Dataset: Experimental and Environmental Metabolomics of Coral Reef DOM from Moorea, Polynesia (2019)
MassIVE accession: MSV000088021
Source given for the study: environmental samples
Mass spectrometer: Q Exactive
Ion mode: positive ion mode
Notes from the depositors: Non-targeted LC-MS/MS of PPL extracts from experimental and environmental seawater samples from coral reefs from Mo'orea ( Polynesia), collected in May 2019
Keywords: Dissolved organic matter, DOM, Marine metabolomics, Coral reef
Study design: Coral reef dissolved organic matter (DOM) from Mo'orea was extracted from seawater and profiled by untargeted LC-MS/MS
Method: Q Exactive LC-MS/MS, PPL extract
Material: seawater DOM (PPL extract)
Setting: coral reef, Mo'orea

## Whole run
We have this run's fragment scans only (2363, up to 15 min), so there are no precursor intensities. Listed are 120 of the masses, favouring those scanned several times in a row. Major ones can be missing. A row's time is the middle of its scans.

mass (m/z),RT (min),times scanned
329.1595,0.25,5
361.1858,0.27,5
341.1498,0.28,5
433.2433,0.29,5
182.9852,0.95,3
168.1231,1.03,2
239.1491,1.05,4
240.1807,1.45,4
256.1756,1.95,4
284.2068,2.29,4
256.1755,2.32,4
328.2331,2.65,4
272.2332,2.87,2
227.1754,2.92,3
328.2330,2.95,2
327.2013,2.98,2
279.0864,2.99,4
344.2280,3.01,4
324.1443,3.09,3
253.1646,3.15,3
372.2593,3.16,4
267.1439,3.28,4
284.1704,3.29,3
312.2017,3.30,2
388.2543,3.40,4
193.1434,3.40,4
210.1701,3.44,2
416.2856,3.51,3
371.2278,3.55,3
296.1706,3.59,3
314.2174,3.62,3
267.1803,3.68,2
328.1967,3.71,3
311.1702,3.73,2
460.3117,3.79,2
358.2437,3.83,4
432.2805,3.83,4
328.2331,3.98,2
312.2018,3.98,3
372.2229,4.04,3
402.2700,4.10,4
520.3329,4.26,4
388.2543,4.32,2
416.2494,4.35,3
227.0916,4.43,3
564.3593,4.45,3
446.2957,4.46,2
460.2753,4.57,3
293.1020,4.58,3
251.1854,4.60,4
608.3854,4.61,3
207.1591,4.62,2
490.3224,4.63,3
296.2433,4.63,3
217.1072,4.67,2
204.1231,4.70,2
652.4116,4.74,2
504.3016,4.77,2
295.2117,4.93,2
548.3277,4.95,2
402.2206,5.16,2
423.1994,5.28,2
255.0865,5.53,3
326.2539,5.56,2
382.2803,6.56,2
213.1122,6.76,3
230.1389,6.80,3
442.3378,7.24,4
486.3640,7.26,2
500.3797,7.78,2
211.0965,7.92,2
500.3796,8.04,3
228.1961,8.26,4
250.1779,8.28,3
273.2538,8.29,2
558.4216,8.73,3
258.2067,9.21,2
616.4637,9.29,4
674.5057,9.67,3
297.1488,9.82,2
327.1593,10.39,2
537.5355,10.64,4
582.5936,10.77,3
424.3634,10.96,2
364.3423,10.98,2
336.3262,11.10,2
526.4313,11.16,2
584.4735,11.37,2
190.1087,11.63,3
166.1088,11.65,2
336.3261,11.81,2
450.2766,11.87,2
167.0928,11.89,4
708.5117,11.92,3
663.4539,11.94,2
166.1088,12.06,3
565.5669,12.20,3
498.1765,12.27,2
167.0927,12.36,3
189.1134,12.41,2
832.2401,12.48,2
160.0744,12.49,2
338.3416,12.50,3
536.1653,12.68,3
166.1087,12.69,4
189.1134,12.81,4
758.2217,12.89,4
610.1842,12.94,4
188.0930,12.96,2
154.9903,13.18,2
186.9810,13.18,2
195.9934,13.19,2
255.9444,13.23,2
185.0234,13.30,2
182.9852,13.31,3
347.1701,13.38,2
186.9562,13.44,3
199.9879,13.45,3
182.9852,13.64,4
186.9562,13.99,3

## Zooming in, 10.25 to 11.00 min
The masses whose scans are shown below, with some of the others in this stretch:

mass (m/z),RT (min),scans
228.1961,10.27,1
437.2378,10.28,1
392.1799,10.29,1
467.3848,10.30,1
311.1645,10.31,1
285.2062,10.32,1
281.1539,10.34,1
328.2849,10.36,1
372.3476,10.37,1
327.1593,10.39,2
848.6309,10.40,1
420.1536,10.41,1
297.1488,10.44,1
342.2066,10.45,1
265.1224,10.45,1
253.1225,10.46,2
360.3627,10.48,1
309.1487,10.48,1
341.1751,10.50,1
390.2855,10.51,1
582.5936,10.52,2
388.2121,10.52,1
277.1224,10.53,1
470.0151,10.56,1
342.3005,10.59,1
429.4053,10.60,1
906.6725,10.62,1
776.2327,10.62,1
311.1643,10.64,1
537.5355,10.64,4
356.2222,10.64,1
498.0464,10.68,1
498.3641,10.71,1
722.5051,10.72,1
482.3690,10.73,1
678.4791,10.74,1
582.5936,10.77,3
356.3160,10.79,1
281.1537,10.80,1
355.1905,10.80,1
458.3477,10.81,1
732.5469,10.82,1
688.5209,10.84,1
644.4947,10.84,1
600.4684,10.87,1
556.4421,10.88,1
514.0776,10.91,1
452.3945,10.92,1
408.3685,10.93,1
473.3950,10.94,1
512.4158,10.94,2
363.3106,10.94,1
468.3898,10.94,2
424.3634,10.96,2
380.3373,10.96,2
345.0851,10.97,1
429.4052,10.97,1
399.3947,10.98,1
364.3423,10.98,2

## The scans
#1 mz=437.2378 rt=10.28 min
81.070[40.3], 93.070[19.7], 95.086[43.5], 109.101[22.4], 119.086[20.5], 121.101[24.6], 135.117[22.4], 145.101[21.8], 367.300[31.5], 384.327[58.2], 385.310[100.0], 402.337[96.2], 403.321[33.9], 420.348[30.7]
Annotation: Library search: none. No formula scored well. By mass alone: 145.101 C11H13+, 135.117 C10H15+, 121.101 C9H13+, 119.086 C9H11+, 109.101 C8H13+, 95.086 C7H11+, 93.070 C7H9+, 81.070 C6H9+.

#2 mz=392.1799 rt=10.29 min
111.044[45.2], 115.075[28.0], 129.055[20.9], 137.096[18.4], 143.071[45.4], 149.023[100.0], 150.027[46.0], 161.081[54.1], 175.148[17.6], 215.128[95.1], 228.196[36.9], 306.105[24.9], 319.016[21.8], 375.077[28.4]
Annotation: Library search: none. No formula scored well. By mass alone: 161.081 C7H13O4+, 143.071 C7H11O3+, 137.096 C9H13O+, 129.055 C6H9O3+, 115.075 C6H11O2+, 111.044 C6H7O2+.

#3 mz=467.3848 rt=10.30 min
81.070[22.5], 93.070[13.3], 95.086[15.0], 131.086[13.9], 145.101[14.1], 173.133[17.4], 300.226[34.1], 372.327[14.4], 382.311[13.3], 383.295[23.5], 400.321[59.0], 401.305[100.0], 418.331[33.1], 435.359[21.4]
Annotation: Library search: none. No formula scored well. Losses from the precursor: CH4O to 435.359. By mass alone: 173.133 C13H17+, 145.101 C11H13+, 131.086 C10H11+, 95.086 C7H11+, 93.070 C7H9+, 81.070 C6H9+.

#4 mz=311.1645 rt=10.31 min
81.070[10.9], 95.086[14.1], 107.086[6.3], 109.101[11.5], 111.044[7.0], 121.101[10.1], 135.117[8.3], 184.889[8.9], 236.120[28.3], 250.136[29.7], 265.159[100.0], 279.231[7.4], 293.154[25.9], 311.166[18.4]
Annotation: Ion formula C20H23O3+; adduct and structure open. Confidence 1.00.
Fragment ions:
311.166: C20H23O3+ (precursor)
293.154: C20H21O2+ (loss of H2O)
265.159: C19H21O+ (loss of CH2O2)
250.136: C18H18O+•
236.120: C17H16O+•
135.117: C10H15+ (loss of C10H8O3)
121.101: C9H13+ (loss of C11H10O3)
111.044: C6H7O2+
109.101: C8H13+
107.086: C8H11+
95.086: C7H11+
81.070: C6H9+

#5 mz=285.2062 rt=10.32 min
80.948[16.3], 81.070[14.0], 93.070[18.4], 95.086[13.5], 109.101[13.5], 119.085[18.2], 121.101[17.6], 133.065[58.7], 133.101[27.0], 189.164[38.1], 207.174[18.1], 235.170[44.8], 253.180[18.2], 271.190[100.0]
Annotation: C16H29O4+; most likely C16H28O4 as [M+H]+. No structure assigned. Confidence 0.89.
Fragment ions:
271.190: C15H27O4+ (loss of CH2)
253.180: C15H25O3+ (loss of CH4O)
235.170: C15H23O2+
207.174: C14H23O+ (loss of C2H6O3)
189.164: C14H21+
133.101: C10H13+
133.065: C9H9O+
121.101: C9H13+ (loss of C7H16O4)
119.085: C9H11+
109.101: C8H13+ (loss of C8H16O4)
95.086: C7H11+ (loss of C9H18O4)
93.070: C7H9+ (loss of C9H20O4)
81.070: C6H9+

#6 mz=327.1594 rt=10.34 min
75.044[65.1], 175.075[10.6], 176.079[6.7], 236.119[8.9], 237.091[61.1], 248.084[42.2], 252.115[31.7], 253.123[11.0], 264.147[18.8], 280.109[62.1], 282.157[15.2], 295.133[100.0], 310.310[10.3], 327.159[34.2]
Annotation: Ion formula C20H23O4+; adduct and structure open. Confidence 1.00.
Fragment ions:
327.159: C20H23O4+ (precursor)
295.133: C19H19O3+ (loss of CH4O)
280.109: C18H16O3+•
253.123: C17H17O2+ (loss of C3H6O2)
252.115: C17H16O2+•
248.084: C17H12O2+•
237.091: C16H13O2+ (loss of C4H10O2)
175.075: C11H11O2+ (loss of C9H12O2)
75.044: C3H7O2+

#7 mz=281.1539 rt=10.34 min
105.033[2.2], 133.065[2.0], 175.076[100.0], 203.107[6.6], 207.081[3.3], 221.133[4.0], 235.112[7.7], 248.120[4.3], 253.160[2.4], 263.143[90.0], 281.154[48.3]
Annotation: C19H21O2+; most likely C19H20O2 as [M+H]+. No structure assigned. Confidence 0.84.
Fragment ions:
281.154: C19H21O2+ (precursor)
263.143: C19H19O+ (loss of H2O)
235.112: C17H15O+ (loss of C2H6O)
221.133: C17H17+ (loss of C2H4O2)
203.107: C13H15O2+ (loss of C6H6)
175.076: C11H11O2+ (loss of C8H10)

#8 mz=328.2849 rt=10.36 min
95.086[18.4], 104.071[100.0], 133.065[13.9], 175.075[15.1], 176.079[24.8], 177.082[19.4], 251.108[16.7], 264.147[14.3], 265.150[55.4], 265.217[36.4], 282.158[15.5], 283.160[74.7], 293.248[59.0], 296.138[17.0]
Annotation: Ion formula C19H38NO3+; adduct and structure open.

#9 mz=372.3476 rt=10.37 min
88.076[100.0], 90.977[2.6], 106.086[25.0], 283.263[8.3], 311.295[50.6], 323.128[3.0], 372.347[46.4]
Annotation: C22H46NO3+; most likely C22H45NO3 as [M+H]+. No structure assigned. Confidence 0.99. Likely class: Fatty Acyls.
Fragment ions:
372.347: C22H46NO3+ (precursor)
311.295: C20H39O2+ (loss of C2H7NO)
283.263: C18H35O2+ (loss of C4H11NO)
106.086: C4H12NO2+
88.076: C4H10NO+
Structure candidates for C22H45NO3 [M+H]+, most likely first:
N,N-bis(2-hydroxyethyl)octadecanamide, CCCCCCCCCCCCCCCCCC(=O)N(CCO)CCO (28%)
2-(2-hydroxyethylamino)ethyl octadecanoate, CCCCCCCCCCCCCCCCCC(=O)OCCNCCO (24%)
not listed (48%)

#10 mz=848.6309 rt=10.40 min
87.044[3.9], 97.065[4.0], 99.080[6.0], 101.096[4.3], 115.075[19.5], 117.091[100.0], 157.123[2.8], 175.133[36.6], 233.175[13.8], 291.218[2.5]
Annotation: Likely CC(O)COC(C)COC(C)COC(C)COC(C)COC(C)COC(C)COC(C)COC(C)COC(C)COC(C)COC(C)COC(C)COC(C)CO (C42H86O15, [M+NH4]+). Confidence 0.78. Likely class: Organooxygen compounds.
Fragment ions:
233.175: C12H25O4+
175.133: C9H19O3+
117.091: C6H13O2+
115.075: C6H11O2+
101.096: C6H13O+
99.080: C6H11O+
Structure candidates for C42H86O15 [M+NH4]+, most likely first:
CC(O)COC(C)COC(C)COC(C)COC(C)COC(C)COC(C)COC(C)COC(C)COC(C)COC(C)COC(C)COC(C)COC(C)CO (78%)
not listed (22%)

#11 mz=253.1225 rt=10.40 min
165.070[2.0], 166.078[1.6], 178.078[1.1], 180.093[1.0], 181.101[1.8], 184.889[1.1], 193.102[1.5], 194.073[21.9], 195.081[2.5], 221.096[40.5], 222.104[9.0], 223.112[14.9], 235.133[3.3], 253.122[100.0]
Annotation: Ion formula C17H17O2+; adduct and structure open. Confidence 1.00.
Fragment ions:
253.122: C17H17O2+ (precursor)
223.112: C16H15O+ (loss of CH2O)
222.104: C16H14O+•
221.096: C16H13O+ (loss of CH4O)
195.081: C14H11O+ (loss of C3H6O)
194.073: C14H10O+•
181.101: C14H13+ (loss of C3H4O2)
165.070: C13H9+ (loss of C4H8O2)

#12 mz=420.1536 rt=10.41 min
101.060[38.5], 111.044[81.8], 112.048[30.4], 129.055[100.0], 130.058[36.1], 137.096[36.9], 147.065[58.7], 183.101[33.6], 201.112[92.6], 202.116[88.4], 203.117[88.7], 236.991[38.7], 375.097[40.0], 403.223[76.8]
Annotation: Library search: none. No formula scored well. By mass alone: 147.065 C6H11O4+, 137.096 C9H13O+, 129.055 C6H9O3+, 111.044 C6H7O2+, 101.060 C5H9O2+.

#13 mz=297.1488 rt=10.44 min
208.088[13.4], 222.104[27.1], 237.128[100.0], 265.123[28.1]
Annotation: Ion formula C19H21O3+; adduct and structure open. Confidence 0.99.
Fragment ions:
265.123: C18H17O2+ (loss of CH4O)
237.128: C17H17O+ (loss of C2H4O2)
222.104: C16H14O+•
208.088: C15H12O+•

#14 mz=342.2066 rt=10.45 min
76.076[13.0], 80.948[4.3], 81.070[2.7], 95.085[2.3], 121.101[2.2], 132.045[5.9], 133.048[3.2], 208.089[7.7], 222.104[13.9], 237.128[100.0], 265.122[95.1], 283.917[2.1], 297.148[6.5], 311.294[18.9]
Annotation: Ion formula C21H28NO3+; adduct and structure open. Confidence 0.91.
Fragment ions:
265.122: C18H17O2+
237.128: C17H17O+ (loss of C4H11NO2)
222.104: C16H14O+•
132.045: C8H6NO+
76.076: C3H10NO+

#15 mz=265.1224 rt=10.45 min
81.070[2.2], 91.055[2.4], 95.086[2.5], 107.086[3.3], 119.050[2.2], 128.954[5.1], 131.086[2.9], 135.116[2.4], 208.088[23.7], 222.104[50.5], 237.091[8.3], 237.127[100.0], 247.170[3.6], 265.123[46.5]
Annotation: Ion formula C18H17O2+; adduct and structure open. Confidence 0.99.
Fragment ions:
265.123: C18H17O2+ (precursor)
237.127: C17H17O+ (loss of CO)
237.091: C16H13O2+ (loss of C2H4)
222.104: C16H14O+•
208.088: C15H12O+•

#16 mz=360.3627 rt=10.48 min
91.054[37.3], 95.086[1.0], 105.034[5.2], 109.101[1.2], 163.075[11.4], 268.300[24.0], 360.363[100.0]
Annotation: Cetalkonium, CCCCCCCCCCCCCCCC[N+](C)(C)Cc1ccccc1 or a close isomer (C25H46N, [M]+). Confidence 0.92. Likely class: Benzene and substituted derivatives.
Fragment ions:
360.363: C25H46N+ (precursor)
268.300: C18H38N+ (loss of C7H8)
91.054: C7H7+

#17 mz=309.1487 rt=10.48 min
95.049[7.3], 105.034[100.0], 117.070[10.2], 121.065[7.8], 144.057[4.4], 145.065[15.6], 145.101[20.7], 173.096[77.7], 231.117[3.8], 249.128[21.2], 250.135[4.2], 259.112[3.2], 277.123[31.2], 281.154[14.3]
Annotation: Ion formula C20H21O3+; adduct and structure open. Confidence 0.99.
Fragment ions:
281.154: C19H21O2+ (loss of CO)
277.123: C19H17O2+ (loss of CH4O)
249.128: C18H17O+ (loss of C2H4O2)
173.096: C12H13O+ (loss of C8H8O2)
145.101: C11H13+ (loss of C9H8O3)
145.065: C10H9O+ (loss of C10H12O2)
121.065: C8H9O+ (loss of C12H12O2)
117.070: C9H9+ (loss of C11H12O3)
105.034: C7H5O+
95.049: C6H7O+

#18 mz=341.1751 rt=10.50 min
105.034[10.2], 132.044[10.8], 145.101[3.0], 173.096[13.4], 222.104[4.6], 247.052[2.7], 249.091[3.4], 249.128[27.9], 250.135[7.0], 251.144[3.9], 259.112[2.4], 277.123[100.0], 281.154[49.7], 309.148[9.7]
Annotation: Ion formula C21H25O4+; adduct and structure open. Confidence 0.98.
Fragment ions:
309.148: C20H21O3+ (loss of CH4O)
281.154: C19H21O2+ (loss of C2H4O2)
277.123: C19H17O2+
249.128: C18H17O+ (loss of C3H8O3)
173.096: C12H13O+ (loss of C9H12O3)
105.034: C7H5O+

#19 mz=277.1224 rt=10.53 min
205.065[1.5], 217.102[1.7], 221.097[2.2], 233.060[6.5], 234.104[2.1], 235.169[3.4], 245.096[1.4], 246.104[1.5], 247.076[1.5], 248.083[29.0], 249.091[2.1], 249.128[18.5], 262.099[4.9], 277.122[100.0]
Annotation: Ion formula C19H17O2+; adduct and structure open. Confidence 0.97.
Fragment ions:
277.122: C19H17O2+ (precursor)
262.099: C18H14O2+•
249.128: C18H17O+ (loss of CO)
249.091: C17H13O2+ (loss of C2H4)
248.083: C17H12O2+•
247.076: C17H11O2+ (loss of C2H6)
245.096: C18H13O+ (loss of CH4O)
233.060: C16H9O2+ (loss of C3H8)
221.097: C16H13O+ (loss of C3H4O)
217.102: C17H13+ (loss of C2H4O2)
205.065: C15H9O+ (loss of C4H8O)

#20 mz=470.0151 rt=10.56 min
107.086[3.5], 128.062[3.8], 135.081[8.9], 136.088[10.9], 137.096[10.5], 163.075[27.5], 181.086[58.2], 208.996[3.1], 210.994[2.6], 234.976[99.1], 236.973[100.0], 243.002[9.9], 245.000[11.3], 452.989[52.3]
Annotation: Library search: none. Candidate ion formulas, none certain: C18H14Cl2N3O8+ 0.21; C19H18BrN3NaO3S+ 0.12; C23H18BrClNO3+ 0.10. Losses from the precursor: NH3 to 452.989. By mass alone: 137.096 C9H13O+, 135.081 C9H11O+.

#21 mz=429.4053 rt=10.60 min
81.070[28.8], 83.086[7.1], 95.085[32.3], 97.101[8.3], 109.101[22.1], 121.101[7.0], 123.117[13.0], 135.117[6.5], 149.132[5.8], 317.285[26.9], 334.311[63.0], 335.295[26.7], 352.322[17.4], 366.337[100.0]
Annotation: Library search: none. Candidate ion formulas, none certain: C25H53N2O3+ 0.55. The first would be C25H52N2O3 as [M+H]+. Assuming C25H53N2O3+: assigned ions: 366.337 C23H44NO2+, 352.322 C22H42NO2+, 334.311 C22H40NO+, 149.132 C11H17+, 135.117 C10H15+, 123.117 C9H15+, 121.101 C9H13+, 109.101 C8H13+, 97.101 C7H13+, 95.085 C7H11+, 83.086 C6H11+, 81.070 C6H9+.

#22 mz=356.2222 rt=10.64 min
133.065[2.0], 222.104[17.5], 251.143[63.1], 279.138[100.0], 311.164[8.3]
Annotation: Ion formula C22H30NO3+; adduct and structure open. Confidence 0.99.
Fragment ions:
311.164: C20H23O3+ (loss of C2H7N)
279.138: C19H19O2+
251.143: C18H19O+ (loss of C4H11NO2)
222.104: C16H14O+•

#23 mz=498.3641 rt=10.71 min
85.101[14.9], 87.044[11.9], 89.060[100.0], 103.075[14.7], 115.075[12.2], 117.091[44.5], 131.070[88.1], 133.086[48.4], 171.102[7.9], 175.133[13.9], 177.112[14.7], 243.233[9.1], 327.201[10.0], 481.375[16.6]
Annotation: C24H52NO9+; most likely C24H48O9 as [M+NH4]+. No structure assigned. Confidence 0.94.
Fragment ions:
327.201: C14H31O8+ (loss of C10H21NO)
177.112: C8H17O4+
175.133: C9H19O3+
171.102: C9H15O3+
133.086: C6H13O3+
131.070: C6H11O3+
117.091: C6H13O2+
115.075: C6H11O2+
103.075: C5H11O2+
89.060: C4H9O2+
87.044: C4H7O2+
85.101: C6H13+

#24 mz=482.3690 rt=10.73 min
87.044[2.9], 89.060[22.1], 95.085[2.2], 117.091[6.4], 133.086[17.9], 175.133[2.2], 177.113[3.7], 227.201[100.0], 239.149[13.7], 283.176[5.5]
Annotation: C24H52NO8+; most likely C24H48O8 as [M+NH4]+. No structure assigned. Confidence 0.98.
Fragment ions:
283.176: C12H27O7+ (loss of C12H25NO)
239.149: C10H23O6+
227.201: C14H27O2+
133.086: C6H13O3+
117.091: C6H13O2+
89.060: C4H9O2+
Structure candidates for C24H48O8 [M+NH4]+, most likely first:
CCCCCCCCCCCC(=O)OCCOCCOCCOCCOCCOCCO (47%)
not listed (53%)

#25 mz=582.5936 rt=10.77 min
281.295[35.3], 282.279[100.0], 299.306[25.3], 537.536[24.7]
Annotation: C36H76N3O2+; most likely C36H72N2O2 as [M+NH4]+. No structure assigned. Confidence 0.76.
Fragment ions:
537.536: C34H69N2O2+ (loss of C2H7N)
299.306: C18H39N2O+
282.279: C18H36NO+
281.295: C18H37N2+
Structure candidates for C36H72N2O2 [M+NH4]+, most likely first:
N-[2-(hexadecanoylamino)ethyl]octadecanamide, CCCCCCCCCCCCCCCCCC(=O)NCCNC(=O)CCCCCCCCCCCCCCC (62%)
not listed (38%)

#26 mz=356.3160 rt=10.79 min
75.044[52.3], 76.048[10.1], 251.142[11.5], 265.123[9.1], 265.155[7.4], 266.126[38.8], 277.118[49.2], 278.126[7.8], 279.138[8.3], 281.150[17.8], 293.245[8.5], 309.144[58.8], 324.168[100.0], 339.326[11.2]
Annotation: Ion formula C21H42NO3+; adduct and structure open. A better scan would help confirm this. Some main peaks are unassigned, so the spectrum may be mixed.

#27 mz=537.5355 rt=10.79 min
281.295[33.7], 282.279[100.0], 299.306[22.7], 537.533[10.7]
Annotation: Likely N-[2-(hexadecanoylamino)ethyl]hexadecanamide, CCCCCCCCCCCCCCCC(=O)NCCNC(=O)CCCCCCCCCCCCCCC or a close isomer (C34H68N2O2, [M+H]+). Confidence 0.73. Likely class: Fatty Acyls.
Fragment ions:
537.533: C34H69N2O2+ (precursor)
299.306: C18H39N2O+
282.279: C18H36NO+
281.295: C18H37N2+

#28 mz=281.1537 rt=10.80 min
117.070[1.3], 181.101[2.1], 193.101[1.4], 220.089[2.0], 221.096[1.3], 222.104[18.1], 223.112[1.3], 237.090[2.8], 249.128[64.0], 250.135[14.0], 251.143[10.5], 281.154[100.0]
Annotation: Ion formula C19H21O2+; adduct and structure open. Confidence 0.99.
Fragment ions:
281.154: C19H21O2+ (precursor)
251.143: C18H19O+ (loss of CH2O)
250.135: C18H18O+•
249.128: C18H17O+ (loss of CH4O)
237.090: C16H13O2+ (loss of C3H8)
222.104: C16H14O+•

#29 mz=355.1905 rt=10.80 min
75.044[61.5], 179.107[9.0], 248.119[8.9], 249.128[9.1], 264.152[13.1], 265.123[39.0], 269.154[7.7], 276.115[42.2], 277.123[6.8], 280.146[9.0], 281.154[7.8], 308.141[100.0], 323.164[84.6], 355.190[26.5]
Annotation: Ion formula C22H27O4+; adduct and structure open. Confidence 0.99.
Fragment ions:
355.190: C22H27O4+ (precursor)
323.164: C21H23O3+ (loss of CH4O)
308.141: C20H20O3+•
281.154: C19H21O2+ (loss of C3H6O2)
277.123: C19H17O2+
276.115: C19H16O2+•
269.154: C18H21O2+ (loss of C4H6O2)
265.123: C18H17O2+ (loss of C4H10O2)
264.152: C19H20O+•
249.128: C18H17O+ (loss of C4H10O3)
179.107: C11H15O2+ (loss of C11H12O2)
75.044: C3H7O2+

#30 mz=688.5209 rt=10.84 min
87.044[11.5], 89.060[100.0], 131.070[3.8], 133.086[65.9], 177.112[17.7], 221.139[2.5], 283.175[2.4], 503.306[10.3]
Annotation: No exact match. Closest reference: Polidocanol, CCCCCCCCCCCCOCCOCCOCCOCCOCCOCCOCCOCCOCCO ([M+NH4]+ 600.4681), shifted by +88.0524 (+C4H8O2). Likely C34H70O12, observed as [M+NH4]+. The link is tentative.
Fragment ions:
503.306: C22H47O12+ (loss of C12H27N)
283.175: C12H27O7+
221.139: C10H21O5+
177.112: C8H17O4+
133.086: C6H13O3+
131.070: C6H11O3+
89.060: C4H9O2+
87.044: C4H7O2+

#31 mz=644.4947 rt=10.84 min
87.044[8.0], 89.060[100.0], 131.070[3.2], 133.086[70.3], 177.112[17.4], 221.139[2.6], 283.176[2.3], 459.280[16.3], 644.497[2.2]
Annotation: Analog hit: Polidocanol | CCCCCCCCCCCCOCCOCCOCCOCCOCCOCCOCCOCCOCCO | [M+NH4]+ | delta +44.0262 | +C2H4O. Likely C32H66O11, observed as [M+NH4]+. Treat the relationship as a lead only.
Fragment ions:
644.497: C32H70NO11+ (precursor)
459.280: C20H43O11+ (loss of C12H27N)
283.176: C12H27O7+
221.139: C10H21O5+
177.112: C8H17O4+
133.086: C6H13O3+
131.070: C6H11O3+
89.060: C4H9O2+
87.044: C4H7O2+

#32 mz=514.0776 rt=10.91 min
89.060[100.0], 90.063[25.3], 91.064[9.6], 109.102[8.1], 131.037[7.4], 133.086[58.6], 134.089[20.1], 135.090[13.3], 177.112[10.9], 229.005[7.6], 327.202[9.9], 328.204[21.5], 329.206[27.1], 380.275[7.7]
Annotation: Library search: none. No formula scored well. By mass alone: 133.086 C6H13O3+, 89.060 C4H9O2+. Commonly read as 133.086 (polyethylene glycol unit), 89.060 (polyethylene glycol unit), though other structures fit.

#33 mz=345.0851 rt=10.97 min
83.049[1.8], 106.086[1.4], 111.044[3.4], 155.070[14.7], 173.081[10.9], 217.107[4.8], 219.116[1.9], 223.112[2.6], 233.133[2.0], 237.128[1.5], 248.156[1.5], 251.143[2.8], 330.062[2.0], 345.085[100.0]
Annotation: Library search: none. Candidate ion formulas, none certain: C13H18N2O7P+ 0.16. By mass alone: 173.081 C8H13O4+, 155.070 C8H11O3+, 111.044 C6H7O2+, 106.086 C4H12NO2+, 83.049 C5H7O+.

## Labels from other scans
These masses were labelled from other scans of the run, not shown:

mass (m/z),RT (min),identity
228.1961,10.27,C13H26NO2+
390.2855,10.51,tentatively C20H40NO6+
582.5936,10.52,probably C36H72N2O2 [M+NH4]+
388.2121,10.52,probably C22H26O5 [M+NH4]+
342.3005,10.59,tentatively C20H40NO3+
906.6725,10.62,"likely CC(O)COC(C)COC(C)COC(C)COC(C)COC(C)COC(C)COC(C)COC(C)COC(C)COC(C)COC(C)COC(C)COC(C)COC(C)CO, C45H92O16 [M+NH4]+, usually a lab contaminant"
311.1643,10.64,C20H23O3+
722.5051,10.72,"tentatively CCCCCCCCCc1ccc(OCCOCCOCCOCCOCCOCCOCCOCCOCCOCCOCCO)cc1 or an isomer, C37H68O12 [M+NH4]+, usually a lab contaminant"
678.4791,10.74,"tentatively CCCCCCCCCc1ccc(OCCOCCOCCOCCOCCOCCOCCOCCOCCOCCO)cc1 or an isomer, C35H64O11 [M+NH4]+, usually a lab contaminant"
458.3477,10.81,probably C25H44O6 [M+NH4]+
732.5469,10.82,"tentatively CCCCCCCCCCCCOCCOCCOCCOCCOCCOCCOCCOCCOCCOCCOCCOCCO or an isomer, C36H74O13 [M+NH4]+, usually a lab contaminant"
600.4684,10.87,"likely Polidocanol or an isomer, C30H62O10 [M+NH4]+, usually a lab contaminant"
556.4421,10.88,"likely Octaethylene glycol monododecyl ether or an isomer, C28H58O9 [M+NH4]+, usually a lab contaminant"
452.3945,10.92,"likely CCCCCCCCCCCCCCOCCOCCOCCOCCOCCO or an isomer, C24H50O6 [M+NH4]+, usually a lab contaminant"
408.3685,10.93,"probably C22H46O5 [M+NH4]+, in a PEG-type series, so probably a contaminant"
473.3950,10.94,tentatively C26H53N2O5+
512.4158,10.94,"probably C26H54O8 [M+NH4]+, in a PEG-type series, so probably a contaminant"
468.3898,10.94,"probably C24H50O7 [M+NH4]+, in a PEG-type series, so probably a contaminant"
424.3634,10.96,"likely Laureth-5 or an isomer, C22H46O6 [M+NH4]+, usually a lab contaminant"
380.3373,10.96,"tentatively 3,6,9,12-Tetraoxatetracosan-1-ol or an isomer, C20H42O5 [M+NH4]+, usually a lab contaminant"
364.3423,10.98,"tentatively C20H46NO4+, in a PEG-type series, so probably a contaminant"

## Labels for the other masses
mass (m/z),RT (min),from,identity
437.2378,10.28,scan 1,unlabelled
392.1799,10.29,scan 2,unlabelled
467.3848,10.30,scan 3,unlabelled
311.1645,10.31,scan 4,C20H23O3+
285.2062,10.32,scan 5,probably C16H28O4 [M+H]+
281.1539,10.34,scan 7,probably C19H20O2 [M+H]+
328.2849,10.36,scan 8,probably C19H38NO3+
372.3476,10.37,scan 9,probably C22H45NO3 [M+H]+
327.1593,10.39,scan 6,C20H23O4+
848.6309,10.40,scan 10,"likely CC(O)COC(C)COC(C)COC(C)COC(C)COC(C)COC(C)COC(C)COC(C)COC(C)COC(C)COC(C)COC(C)COC(C)CO, C42H86O15 [M+NH4]+, usually a lab contaminant"
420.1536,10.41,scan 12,unlabelled
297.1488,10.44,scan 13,C19H21O3+
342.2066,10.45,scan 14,C21H28NO3+
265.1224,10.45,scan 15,C18H17O2+
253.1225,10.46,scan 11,C17H17O2+
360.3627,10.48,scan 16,"Cetalkonium or an isomer, C25H46N [M]+, usually a lab contaminant"
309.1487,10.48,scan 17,C20H21O3+
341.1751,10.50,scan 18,C21H25O4+
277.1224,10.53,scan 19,C19H17O2+
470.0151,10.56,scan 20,unlabelled
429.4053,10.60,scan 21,unlabelled
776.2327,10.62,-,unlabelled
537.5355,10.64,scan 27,"likely N-[2-(hexadecanoylamino)ethyl]hexadecanamide or an isomer, C34H68N2O2 [M+H]+, usually a lab contaminant"
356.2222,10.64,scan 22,C22H30NO3+
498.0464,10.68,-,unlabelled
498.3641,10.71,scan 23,probably C24H48O9 [M+NH4]+
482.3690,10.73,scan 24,probably C24H48O8 [M+NH4]+
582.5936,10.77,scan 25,probably C36H72N2O2 [M+NH4]+
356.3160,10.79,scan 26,probably C21H42NO3+ (the spectrum may be mixed)
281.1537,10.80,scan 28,C19H21O2+
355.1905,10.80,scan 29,C22H27O4+
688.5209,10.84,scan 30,"probably C34H70O12 [M+NH4]+, in a PEG-type series, so probably a contaminant"
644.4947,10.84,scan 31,"probably C32H66O11 [M+NH4]+, in a PEG-type series, so probably a contaminant"
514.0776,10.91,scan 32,unlabelled
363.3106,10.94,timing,"probably [M+H]+ of the molecule that gives 380.3373 (tentatively 3,6,9,12-Tetraoxatetracosan-1-ol or an isomer), usually a lab contaminant"
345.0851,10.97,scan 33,unlabelled
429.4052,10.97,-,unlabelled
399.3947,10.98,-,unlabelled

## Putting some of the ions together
- At 10.96 min, 2 masses probably come from one molecule, tentatively 3,6,9,12-Tetraoxatetracosan-1-ol or an isomer (C20H42O5), usually a lab contaminant: 380.3373 [M+NH4]+ and 363.3106 [M+H]+.